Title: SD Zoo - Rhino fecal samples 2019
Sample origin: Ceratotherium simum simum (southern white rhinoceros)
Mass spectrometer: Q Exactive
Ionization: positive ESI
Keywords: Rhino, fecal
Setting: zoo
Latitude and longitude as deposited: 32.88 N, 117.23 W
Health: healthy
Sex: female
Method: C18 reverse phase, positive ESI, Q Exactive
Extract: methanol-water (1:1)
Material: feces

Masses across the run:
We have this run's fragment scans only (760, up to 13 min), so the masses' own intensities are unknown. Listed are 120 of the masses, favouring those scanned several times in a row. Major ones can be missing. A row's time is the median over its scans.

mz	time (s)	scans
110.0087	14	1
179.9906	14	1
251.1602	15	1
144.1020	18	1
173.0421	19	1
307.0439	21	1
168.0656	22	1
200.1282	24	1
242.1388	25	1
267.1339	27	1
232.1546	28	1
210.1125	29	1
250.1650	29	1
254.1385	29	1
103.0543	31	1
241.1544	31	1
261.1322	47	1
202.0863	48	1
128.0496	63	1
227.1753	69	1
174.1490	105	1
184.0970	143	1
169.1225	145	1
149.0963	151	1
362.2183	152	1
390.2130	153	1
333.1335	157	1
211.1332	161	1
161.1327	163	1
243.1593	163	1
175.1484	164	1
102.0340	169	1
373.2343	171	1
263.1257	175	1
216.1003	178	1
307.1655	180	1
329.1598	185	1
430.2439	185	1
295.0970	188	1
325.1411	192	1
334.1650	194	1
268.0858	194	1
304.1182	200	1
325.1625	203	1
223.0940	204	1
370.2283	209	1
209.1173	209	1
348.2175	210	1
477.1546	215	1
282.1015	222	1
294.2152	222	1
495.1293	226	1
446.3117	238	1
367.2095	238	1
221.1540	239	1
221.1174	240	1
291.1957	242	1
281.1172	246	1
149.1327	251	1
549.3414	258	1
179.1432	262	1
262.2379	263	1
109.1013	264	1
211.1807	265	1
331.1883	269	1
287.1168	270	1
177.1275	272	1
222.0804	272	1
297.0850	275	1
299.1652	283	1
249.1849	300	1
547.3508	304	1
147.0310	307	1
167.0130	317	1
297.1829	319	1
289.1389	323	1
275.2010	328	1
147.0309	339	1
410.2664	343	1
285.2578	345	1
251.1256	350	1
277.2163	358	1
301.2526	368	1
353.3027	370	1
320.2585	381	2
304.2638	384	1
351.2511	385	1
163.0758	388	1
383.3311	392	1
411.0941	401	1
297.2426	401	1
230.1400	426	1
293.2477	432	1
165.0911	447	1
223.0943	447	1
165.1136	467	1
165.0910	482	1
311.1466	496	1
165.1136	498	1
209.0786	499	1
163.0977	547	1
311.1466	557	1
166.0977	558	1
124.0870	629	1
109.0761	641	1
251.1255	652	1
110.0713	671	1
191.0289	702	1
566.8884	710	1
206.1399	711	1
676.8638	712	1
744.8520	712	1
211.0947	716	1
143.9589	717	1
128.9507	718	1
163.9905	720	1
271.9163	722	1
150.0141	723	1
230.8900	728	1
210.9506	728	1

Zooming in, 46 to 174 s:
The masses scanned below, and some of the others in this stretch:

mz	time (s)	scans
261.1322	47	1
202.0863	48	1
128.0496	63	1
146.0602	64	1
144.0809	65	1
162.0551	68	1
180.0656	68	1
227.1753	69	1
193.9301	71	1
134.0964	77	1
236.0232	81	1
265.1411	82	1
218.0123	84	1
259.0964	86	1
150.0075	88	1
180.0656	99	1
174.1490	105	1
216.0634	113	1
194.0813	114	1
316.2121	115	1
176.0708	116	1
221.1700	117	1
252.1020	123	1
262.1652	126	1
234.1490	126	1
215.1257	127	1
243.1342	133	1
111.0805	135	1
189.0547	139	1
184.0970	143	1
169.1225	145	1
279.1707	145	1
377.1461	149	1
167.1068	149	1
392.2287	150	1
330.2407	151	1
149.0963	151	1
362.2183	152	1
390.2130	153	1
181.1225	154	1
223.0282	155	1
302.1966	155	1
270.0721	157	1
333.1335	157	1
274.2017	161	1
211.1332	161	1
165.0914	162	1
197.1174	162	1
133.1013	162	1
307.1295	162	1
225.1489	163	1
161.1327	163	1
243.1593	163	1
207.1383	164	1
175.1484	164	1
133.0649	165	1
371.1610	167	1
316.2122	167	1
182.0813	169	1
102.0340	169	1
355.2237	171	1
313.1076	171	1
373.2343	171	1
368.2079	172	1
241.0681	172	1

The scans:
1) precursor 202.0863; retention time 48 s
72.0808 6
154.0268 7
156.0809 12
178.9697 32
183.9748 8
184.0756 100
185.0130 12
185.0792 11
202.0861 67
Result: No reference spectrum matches. Formula: undetermined. Losses from the precursor: H2O to 184.0756, CH2O2 to 156.0809. Small ions: 156.0809 C11H10N+.

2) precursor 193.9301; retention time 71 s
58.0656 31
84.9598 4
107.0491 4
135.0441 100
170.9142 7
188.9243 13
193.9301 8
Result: Reads as inorganic or metal-containing ion. A better scan would help confirm this.

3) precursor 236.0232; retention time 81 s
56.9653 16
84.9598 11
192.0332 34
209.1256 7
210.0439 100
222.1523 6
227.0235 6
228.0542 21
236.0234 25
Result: Probably not a sample metabolite as such: calcium adduct ion, CaC9H10NO4+.

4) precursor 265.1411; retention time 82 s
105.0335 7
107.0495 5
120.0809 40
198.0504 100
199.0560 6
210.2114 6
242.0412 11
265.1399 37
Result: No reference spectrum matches. Formula: undetermined. Small ions: 120.0809 C8H10N+. Often a marker: 120.0809 (phenylalanine immonium); isomers are possible.

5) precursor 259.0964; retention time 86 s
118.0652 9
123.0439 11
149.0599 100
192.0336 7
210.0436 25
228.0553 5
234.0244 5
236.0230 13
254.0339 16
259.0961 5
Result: C15H15O4+; most likely C15H14O4 as [M+H]+. No structure assigned.
Structure candidates for C15H14O4 [M+H]+, most likely first:
- Demethylvestitol, Oc1ccc(C2COc3cc(O)ccc3C2)c(O)c1 (21%)
- 3'-Hydroxyequol, Oc1ccc2c(c1)OCC(c1ccc(O)c(O)c1)C2 (8%)
- Oc1ccc(C2CCc3c(O)cccc3O2)cc1O (3%)
- not listed (68%)
Peak assignments:
- m/z 123.0439 C7H7O2+ (loss of C8H8O2)
- m/z 149.0599 C9H9O2+ (loss of C6H6O2)
- m/z 259.0961 C15H15O4+ (precursor)

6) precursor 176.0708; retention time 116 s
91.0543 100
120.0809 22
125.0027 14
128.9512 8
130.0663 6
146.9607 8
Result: Ion formula C10H10NO2+; adduct and structure open.
Peak assignments:
- m/z 91.0543 C7H7+ (loss of C3H3NO2)
- m/z 120.0809 C8H10N+ (loss of C2O2)
- m/z 130.0663 C9H8N+ (loss of CH2O2)

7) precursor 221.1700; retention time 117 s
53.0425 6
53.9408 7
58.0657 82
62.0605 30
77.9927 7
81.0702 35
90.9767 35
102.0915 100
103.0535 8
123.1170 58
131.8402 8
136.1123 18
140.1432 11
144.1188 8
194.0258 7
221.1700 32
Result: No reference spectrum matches. Formula: undetermined. Small ions: 102.0915 C5H12NO+, 62.0605 C2H8NO+, 58.0657 C3H8N+.

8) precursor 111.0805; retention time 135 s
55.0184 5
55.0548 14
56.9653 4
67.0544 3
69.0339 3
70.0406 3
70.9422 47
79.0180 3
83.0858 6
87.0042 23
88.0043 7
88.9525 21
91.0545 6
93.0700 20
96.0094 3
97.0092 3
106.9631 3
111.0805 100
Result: Ion formula C7H11O+; adduct and structure open.

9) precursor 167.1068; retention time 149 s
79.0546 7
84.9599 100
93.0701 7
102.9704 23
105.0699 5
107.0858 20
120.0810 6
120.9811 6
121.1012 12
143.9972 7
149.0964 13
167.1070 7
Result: Ion formula C10H15O2+; adduct and structure open. Much of the strong signal is not assigned to this ion.

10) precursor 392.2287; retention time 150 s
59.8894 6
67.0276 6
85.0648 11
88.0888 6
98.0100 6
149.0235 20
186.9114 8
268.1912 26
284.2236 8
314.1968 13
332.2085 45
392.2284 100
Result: Ion formula C18H34NO8+; adduct and structure open. A better scan would help confirm this.

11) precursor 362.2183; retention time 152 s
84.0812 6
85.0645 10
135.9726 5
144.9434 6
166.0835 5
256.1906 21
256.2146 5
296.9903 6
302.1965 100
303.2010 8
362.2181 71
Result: C17H32NO7+; most likely C17H31NO7 as [M+H]+. No structure assigned.
Peak assignments:
- m/z 84.0812 C5H10N+
- m/z 85.0645 C5H9O+
- m/z 256.1906 C14H26NO3+ (loss of C3H6O4)
- m/z 302.1965 C15H28NO5+ (loss of C2H4O2)
- m/z 362.2181 C17H32NO7+ (precursor)

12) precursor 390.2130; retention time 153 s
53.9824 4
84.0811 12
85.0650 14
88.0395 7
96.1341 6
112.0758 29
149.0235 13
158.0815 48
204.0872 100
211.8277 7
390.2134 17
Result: C18H32NO8+; most likely C18H31NO8 as [M+H]+. No structure assigned. Likely class: Carboxylic acids and derivatives.
Peak assignments:
- m/z 84.0811 C5H10N+
- m/z 85.0650 C5H9O+
- m/z 88.0395 C3H6NO2+
- m/z 112.0758 C6H10NO+
- m/z 149.0235 C8H5O3+
- m/z 158.0815 C7H12NO3+
- m/z 204.0872 C8H14NO5+ (loss of C10H18O3)
- m/z 390.2134 C18H32NO8+ (precursor)

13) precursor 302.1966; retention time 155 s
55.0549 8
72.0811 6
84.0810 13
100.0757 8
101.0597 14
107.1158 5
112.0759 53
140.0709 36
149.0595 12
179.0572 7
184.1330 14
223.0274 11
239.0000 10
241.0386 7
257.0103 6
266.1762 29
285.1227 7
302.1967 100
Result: C15H28NO5+; most likely C15H27NO5 as [M+H]+. No structure assigned.
Peak assignments:
- m/z 55.0549 C4H7+
- m/z 72.0811 C4H10N+
- m/z 84.0810 C5H10N+
- m/z 100.0757 C5H10NO+
- m/z 101.0597 C5H9O2+
- m/z 112.0759 C6H10NO+ (loss of C9H18O4)
- m/z 140.0709 C7H10NO2+ (loss of C8H18O3)
- m/z 149.0595 C9H9O2+
- m/z 184.1330 C10H18NO2+ (loss of C5H10O3)
- m/z 266.1762 C15H24NO3+ (loss of 2 H2O)
- m/z 302.1967 C15H28NO5+ (precursor)

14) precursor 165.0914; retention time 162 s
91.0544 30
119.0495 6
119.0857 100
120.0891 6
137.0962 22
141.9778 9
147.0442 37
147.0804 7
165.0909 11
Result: C10H13O2+; most likely C10H12O2 as [M+H]+. No structure assigned.
Peak assignments:
- m/z 91.0544 C7H7+ (loss of C3H6O2)
- m/z 119.0495 C8H7O+ (loss of C2H6O)
- m/z 119.0857 C9H11+ (loss of CH2O2)
- m/z 137.0962 C9H13O+ (loss of CO)
- m/z 147.0804 C10H11O+ (loss of H2O)
- m/z 165.0909 C10H13O2+ (precursor)

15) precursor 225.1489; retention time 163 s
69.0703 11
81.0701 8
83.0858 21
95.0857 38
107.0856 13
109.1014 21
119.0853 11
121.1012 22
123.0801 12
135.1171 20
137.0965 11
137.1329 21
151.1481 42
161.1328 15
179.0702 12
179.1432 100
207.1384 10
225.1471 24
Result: C13H21O3+; most likely C13H20O3 as [M+H]+. No structure assigned.
Peak assignments:
- m/z 69.0703 C5H9+ (loss of C8H12O3)
- m/z 81.0701 C6H9+ (loss of C7H12O3)
- m/z 83.0858 C6H11+ (loss of C7H10O3)
- m/z 95.0857 C7H11+ (loss of C6H10O3)
- m/z 107.0856 C8H11+ (loss of C5H10O3)
- m/z 109.1014 C8H13+ (loss of C5H8O3)
- m/z 119.0853 C9H11+ (loss of C4H10O3)
- m/z 121.1012 C9H13+ (loss of C4H8O3)
- m/z 123.0801 C8H11O+ (loss of C5H10O2)
- m/z 135.1171 C10H15+ (loss of C3H6O3)
- m/z 137.0965 C9H13O+ (loss of C4H8O2)
- m/z 137.1329 C10H17+ (loss of C3H4O3)
- m/z 151.1481 C11H19+ (loss of C2H2O3)
- m/z 161.1328 C12H17+ (loss of CH2O2 + H2O)
- m/z 179.1432 C12H19O+ (loss of CH2O2)
- m/z 207.1384 C13H19O2+ (loss of H2O)
- m/z 225.1471 C13H21O3+ (precursor)

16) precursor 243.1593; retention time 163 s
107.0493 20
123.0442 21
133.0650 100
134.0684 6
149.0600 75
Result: Ion formula C13H23O4+; adduct and structure open. This ion alone may not settle the call.
Peak assignments:
- m/z 107.0493 C7H7O+
- m/z 123.0442 C7H7O2+
- m/z 133.0650 C9H9O+

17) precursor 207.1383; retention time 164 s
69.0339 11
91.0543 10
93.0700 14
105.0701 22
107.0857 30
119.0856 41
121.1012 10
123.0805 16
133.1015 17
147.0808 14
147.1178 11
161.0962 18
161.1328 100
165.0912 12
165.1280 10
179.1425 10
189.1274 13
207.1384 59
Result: Appears at about the same time as scan 15, and together they fit one molecule, C13H20O3, as [M+H]+ there and [M+H-H2O]+ here. The ion is then C13H19O2+.
Peak assignments:
- m/z 69.0339 C4H5O+ (loss of C9H14O)
- m/z 91.0543 C7H7+ (loss of C6H12O2)
- m/z 93.0700 C7H9+ (loss of C6H10O2)
- m/z 105.0701 C8H9+ (loss of C5H10O2)
- m/z 107.0857 C8H11+ (loss of C5H8O2)
- m/z 119.0856 C9H11+ (loss of C4H8O2)
- m/z 121.1012 C9H13+ (loss of C4H6O2)
- m/z 123.0805 C8H11O+ (loss of C5H8O)
- m/z 133.1015 C10H13+ (loss of C3H6O2)
- m/z 147.0808 C10H11O+ (loss of C3H8O)
- m/z 147.1178 C11H15+ (loss of C2H4O2)
- m/z 161.0962 C11H13O+ (loss of C2H6O)
- m/z 161.1328 C12H17+ (loss of CH2O2)
- m/z 165.0912 C10H13O2+ (loss of C3H6)
- m/z 165.1280 C11H17O+ (loss of C2H2O)
- m/z 179.1425 C12H19O+ (loss of CO)
- m/z 189.1274 C13H17O+ (loss of H2O)
- m/z 207.1384 C13H19O2+ (precursor)

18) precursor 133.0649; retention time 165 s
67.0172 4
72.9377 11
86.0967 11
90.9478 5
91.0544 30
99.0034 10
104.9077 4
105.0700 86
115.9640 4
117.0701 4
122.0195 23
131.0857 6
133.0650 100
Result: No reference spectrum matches. Formula: undetermined. Losses from the precursor: CO to 105.0700, C2H2O to 91.0544. Small ions: 105.0700 C8H9+, 91.0544 C7H7+, 86.0967 C5H12N+. Often a marker: 91.0544 (benzyl or tropylium); isomers are possible.

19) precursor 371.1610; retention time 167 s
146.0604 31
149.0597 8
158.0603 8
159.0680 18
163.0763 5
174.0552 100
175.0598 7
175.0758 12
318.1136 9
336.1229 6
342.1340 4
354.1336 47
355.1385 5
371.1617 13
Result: Ion formula C20H23N2O5+; adduct and structure open.
Peak assignments:
- m/z 146.0604 C9H8NO+
- m/z 149.0597 C9H9O2+
- m/z 158.0603 C10H8NO+
- m/z 159.0680 C10H9NO+•
- m/z 163.0763 C10H11O2+
- m/z 174.0552 C10H8NO2+ (loss of C10H15NO3)
- m/z 175.0758 C11H11O2+ (loss of C9H12N2O3)
- m/z 318.1136 C20H16NO3+ (loss of 2 H2O + NH3)
- m/z 336.1229 C20H18NO4+ (loss of H2O + NH3)
- m/z 342.1340 C19H20NO5+ (loss of CH3N)
- m/z 354.1336 C20H20NO5+ (loss of NH3)
- m/z 371.1617 C20H23N2O5+ (precursor)

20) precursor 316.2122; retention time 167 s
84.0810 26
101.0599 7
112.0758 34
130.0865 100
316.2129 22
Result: C16H30NO5+; most likely C16H29NO5 as [M+H]+. No structure assigned.
Peak assignments:
- m/z 84.0810 C5H10N+
- m/z 101.0599 C5H9O2+
- m/z 112.0758 C6H10NO+
- m/z 130.0865 C6H12NO2+ (loss of C10H18O3)
- m/z 316.2129 C16H30NO5+ (precursor)

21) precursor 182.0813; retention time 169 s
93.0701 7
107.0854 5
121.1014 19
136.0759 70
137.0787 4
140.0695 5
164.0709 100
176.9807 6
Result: C9H12NO3+; most likely C9H11NO3 as [M+H]+. No structure assigned.
Peak assignments:
- m/z 93.0701 C7H9+ (loss of C2H3NO3)
- m/z 107.0854 C8H11+ (loss of CHNO3)
- m/z 136.0759 C8H10NO+ (loss of CH2O2)
- m/z 164.0709 C9H10NO2+ (loss of H2O)

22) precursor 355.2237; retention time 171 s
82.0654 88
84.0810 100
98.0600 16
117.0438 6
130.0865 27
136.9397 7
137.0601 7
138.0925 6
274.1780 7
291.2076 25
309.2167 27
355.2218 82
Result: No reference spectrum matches. Ranked ion formulas (unconfirmed): C18H31N2O5+, score 0.58. If right, neutral C18H30N2O5, [M+H]+. If C18H31N2O5+: fragment formulas: 309.2167 C17H29N2O3+, 291.2076 C17H27N2O2+, 138.0925 C8H12NO+, 137.0601 C8H9O2+, 130.0865 C6H12NO2+, 98.0600 C5H8NO+, 84.0810 C5H10N+, 82.0654 C5H8N+. Losses from the precursor: CH2O2 + H2O to 291.2076.

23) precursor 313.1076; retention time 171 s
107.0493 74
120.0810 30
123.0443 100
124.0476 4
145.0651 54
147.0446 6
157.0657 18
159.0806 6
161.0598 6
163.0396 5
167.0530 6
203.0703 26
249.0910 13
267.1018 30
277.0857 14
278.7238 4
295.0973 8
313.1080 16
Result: Formula only (level 4): ion C18H17O5+; adduct uncertain.
Peak assignments:
- m/z 107.0493 C7H7O+
- m/z 123.0443 C7H7O2+ (loss of C11H10O3)
- m/z 145.0651 C10H9O+ (loss of C8H8O4)
- m/z 147.0446 C9H7O2+ (loss of C9H10O3)
- m/z 157.0657 C11H9O+ (loss of C7H8O4)
- m/z 159.0806 C11H11O+ (loss of C7H6O4)
- m/z 161.0598 C10H9O2+ (loss of C8H8O3)
- m/z 163.0396 C9H7O3+ (loss of C9H10O2)
- m/z 203.0703 C12H11O3+ (loss of C6H6O2)
- m/z 249.0910 C17H13O2+ (loss of CH2O2 + H2O)
- m/z 267.1018 C17H15O3+ (loss of CH2O2)
- m/z 277.0857 C18H13O3+ (loss of 2 H2O)
- m/z 295.0973 C18H15O4+ (loss of H2O)
- m/z 313.1080 C18H17O5+ (precursor)

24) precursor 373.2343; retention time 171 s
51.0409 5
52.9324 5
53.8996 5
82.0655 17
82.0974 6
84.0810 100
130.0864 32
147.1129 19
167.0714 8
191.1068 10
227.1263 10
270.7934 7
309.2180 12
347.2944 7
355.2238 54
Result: C18H33N2O6+; most likely C18H32N2O6 as [M+H]+. No structure assigned. Likely class: Carboxylic acids and derivatives.
Peak assignments:
- m/z 82.0655 C5H8N+
- m/z 84.0810 C5H10N+
- m/z 130.0864 C6H12NO2+
- m/z 147.1129 C6H15N2O2+
- m/z 167.0714 C9H11O3+
- m/z 191.1068 C12H15O2+
- m/z 309.2180 C17H29N2O3+ (loss of CH2O2 + H2O)
- m/z 355.2238 C18H31N2O5+ (loss of H2O)

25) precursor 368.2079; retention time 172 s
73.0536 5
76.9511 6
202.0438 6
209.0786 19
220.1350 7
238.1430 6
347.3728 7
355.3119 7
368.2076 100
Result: Best ion formula, uncertain: C19H30NO6+. A better scan would help confirm this.

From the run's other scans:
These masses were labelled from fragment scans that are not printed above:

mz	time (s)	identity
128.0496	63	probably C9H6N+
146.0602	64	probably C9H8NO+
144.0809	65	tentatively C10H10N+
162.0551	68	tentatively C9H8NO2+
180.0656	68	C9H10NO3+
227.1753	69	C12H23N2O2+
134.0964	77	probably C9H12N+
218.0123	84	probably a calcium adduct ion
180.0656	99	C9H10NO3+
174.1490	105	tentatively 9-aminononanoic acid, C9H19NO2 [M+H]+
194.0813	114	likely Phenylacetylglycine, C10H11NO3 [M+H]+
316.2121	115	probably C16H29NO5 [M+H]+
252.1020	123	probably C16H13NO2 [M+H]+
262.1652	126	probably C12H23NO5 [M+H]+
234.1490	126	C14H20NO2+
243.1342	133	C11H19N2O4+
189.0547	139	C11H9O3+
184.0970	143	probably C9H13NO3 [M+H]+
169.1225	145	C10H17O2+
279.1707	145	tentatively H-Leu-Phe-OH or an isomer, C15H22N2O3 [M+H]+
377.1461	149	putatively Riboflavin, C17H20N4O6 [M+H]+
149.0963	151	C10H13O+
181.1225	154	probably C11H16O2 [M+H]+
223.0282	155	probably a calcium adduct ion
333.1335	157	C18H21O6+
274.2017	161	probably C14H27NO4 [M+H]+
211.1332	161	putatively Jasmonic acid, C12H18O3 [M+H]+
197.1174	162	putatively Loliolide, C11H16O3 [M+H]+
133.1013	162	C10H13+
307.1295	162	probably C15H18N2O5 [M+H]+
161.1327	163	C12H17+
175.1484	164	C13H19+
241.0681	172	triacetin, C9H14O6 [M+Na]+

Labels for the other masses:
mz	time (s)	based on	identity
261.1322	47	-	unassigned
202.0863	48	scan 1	unassigned
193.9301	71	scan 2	probably an inorganic or metal-containing ion
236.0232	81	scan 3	probably a calcium adduct ion
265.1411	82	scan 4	unassigned
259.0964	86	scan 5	probably C15H14O4 [M+H]+
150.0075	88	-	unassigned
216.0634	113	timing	probably [M+Na]+ of the molecule that gives 194.0813 (likely Phenylacetylglycine)
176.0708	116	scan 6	C10H10NO2+
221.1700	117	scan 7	unassigned
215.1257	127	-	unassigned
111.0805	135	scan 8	probably C7H11O+
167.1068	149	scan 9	probably C10H15O2+ (the spectrum may be mixed)
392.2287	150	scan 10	probably C18H34NO8+
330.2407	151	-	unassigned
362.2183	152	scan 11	probably C17H31NO7 [M+H]+
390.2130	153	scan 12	probably C18H31NO8 [M+H]+
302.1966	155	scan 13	probably C15H27NO5 [M+H]+
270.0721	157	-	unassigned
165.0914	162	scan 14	probably C10H12O2 [M+H]+
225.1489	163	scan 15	probably C13H20O3 [M+H]+
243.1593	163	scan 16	probably C13H23O4+
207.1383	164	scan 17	C13H19O2+
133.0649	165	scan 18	unassigned
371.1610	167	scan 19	C20H23N2O5+
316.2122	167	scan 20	probably C16H29NO5 [M+H]+
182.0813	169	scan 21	probably C9H11NO3 [M+H]+
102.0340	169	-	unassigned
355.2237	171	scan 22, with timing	probably [M+H-H2O]+ of the molecule that gives 373.2343 (C18H32N2O6)
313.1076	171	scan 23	C18H17O5+
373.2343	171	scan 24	probably C18H32N2O6 [M+H]+
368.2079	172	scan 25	tentatively C19H30NO6+

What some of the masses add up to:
- At 114 s, 2 masses probably come from one molecule, likely Phenylacetylglycine (C10H11NO3): 194.0813 [M+H]+ and 216.0634 [M+Na]+.
- At 171 s, 2 masses probably come from one molecule, C18H32N2O6: 373.2343 [M+H]+ and 355.2237 [M+H-H2O]+.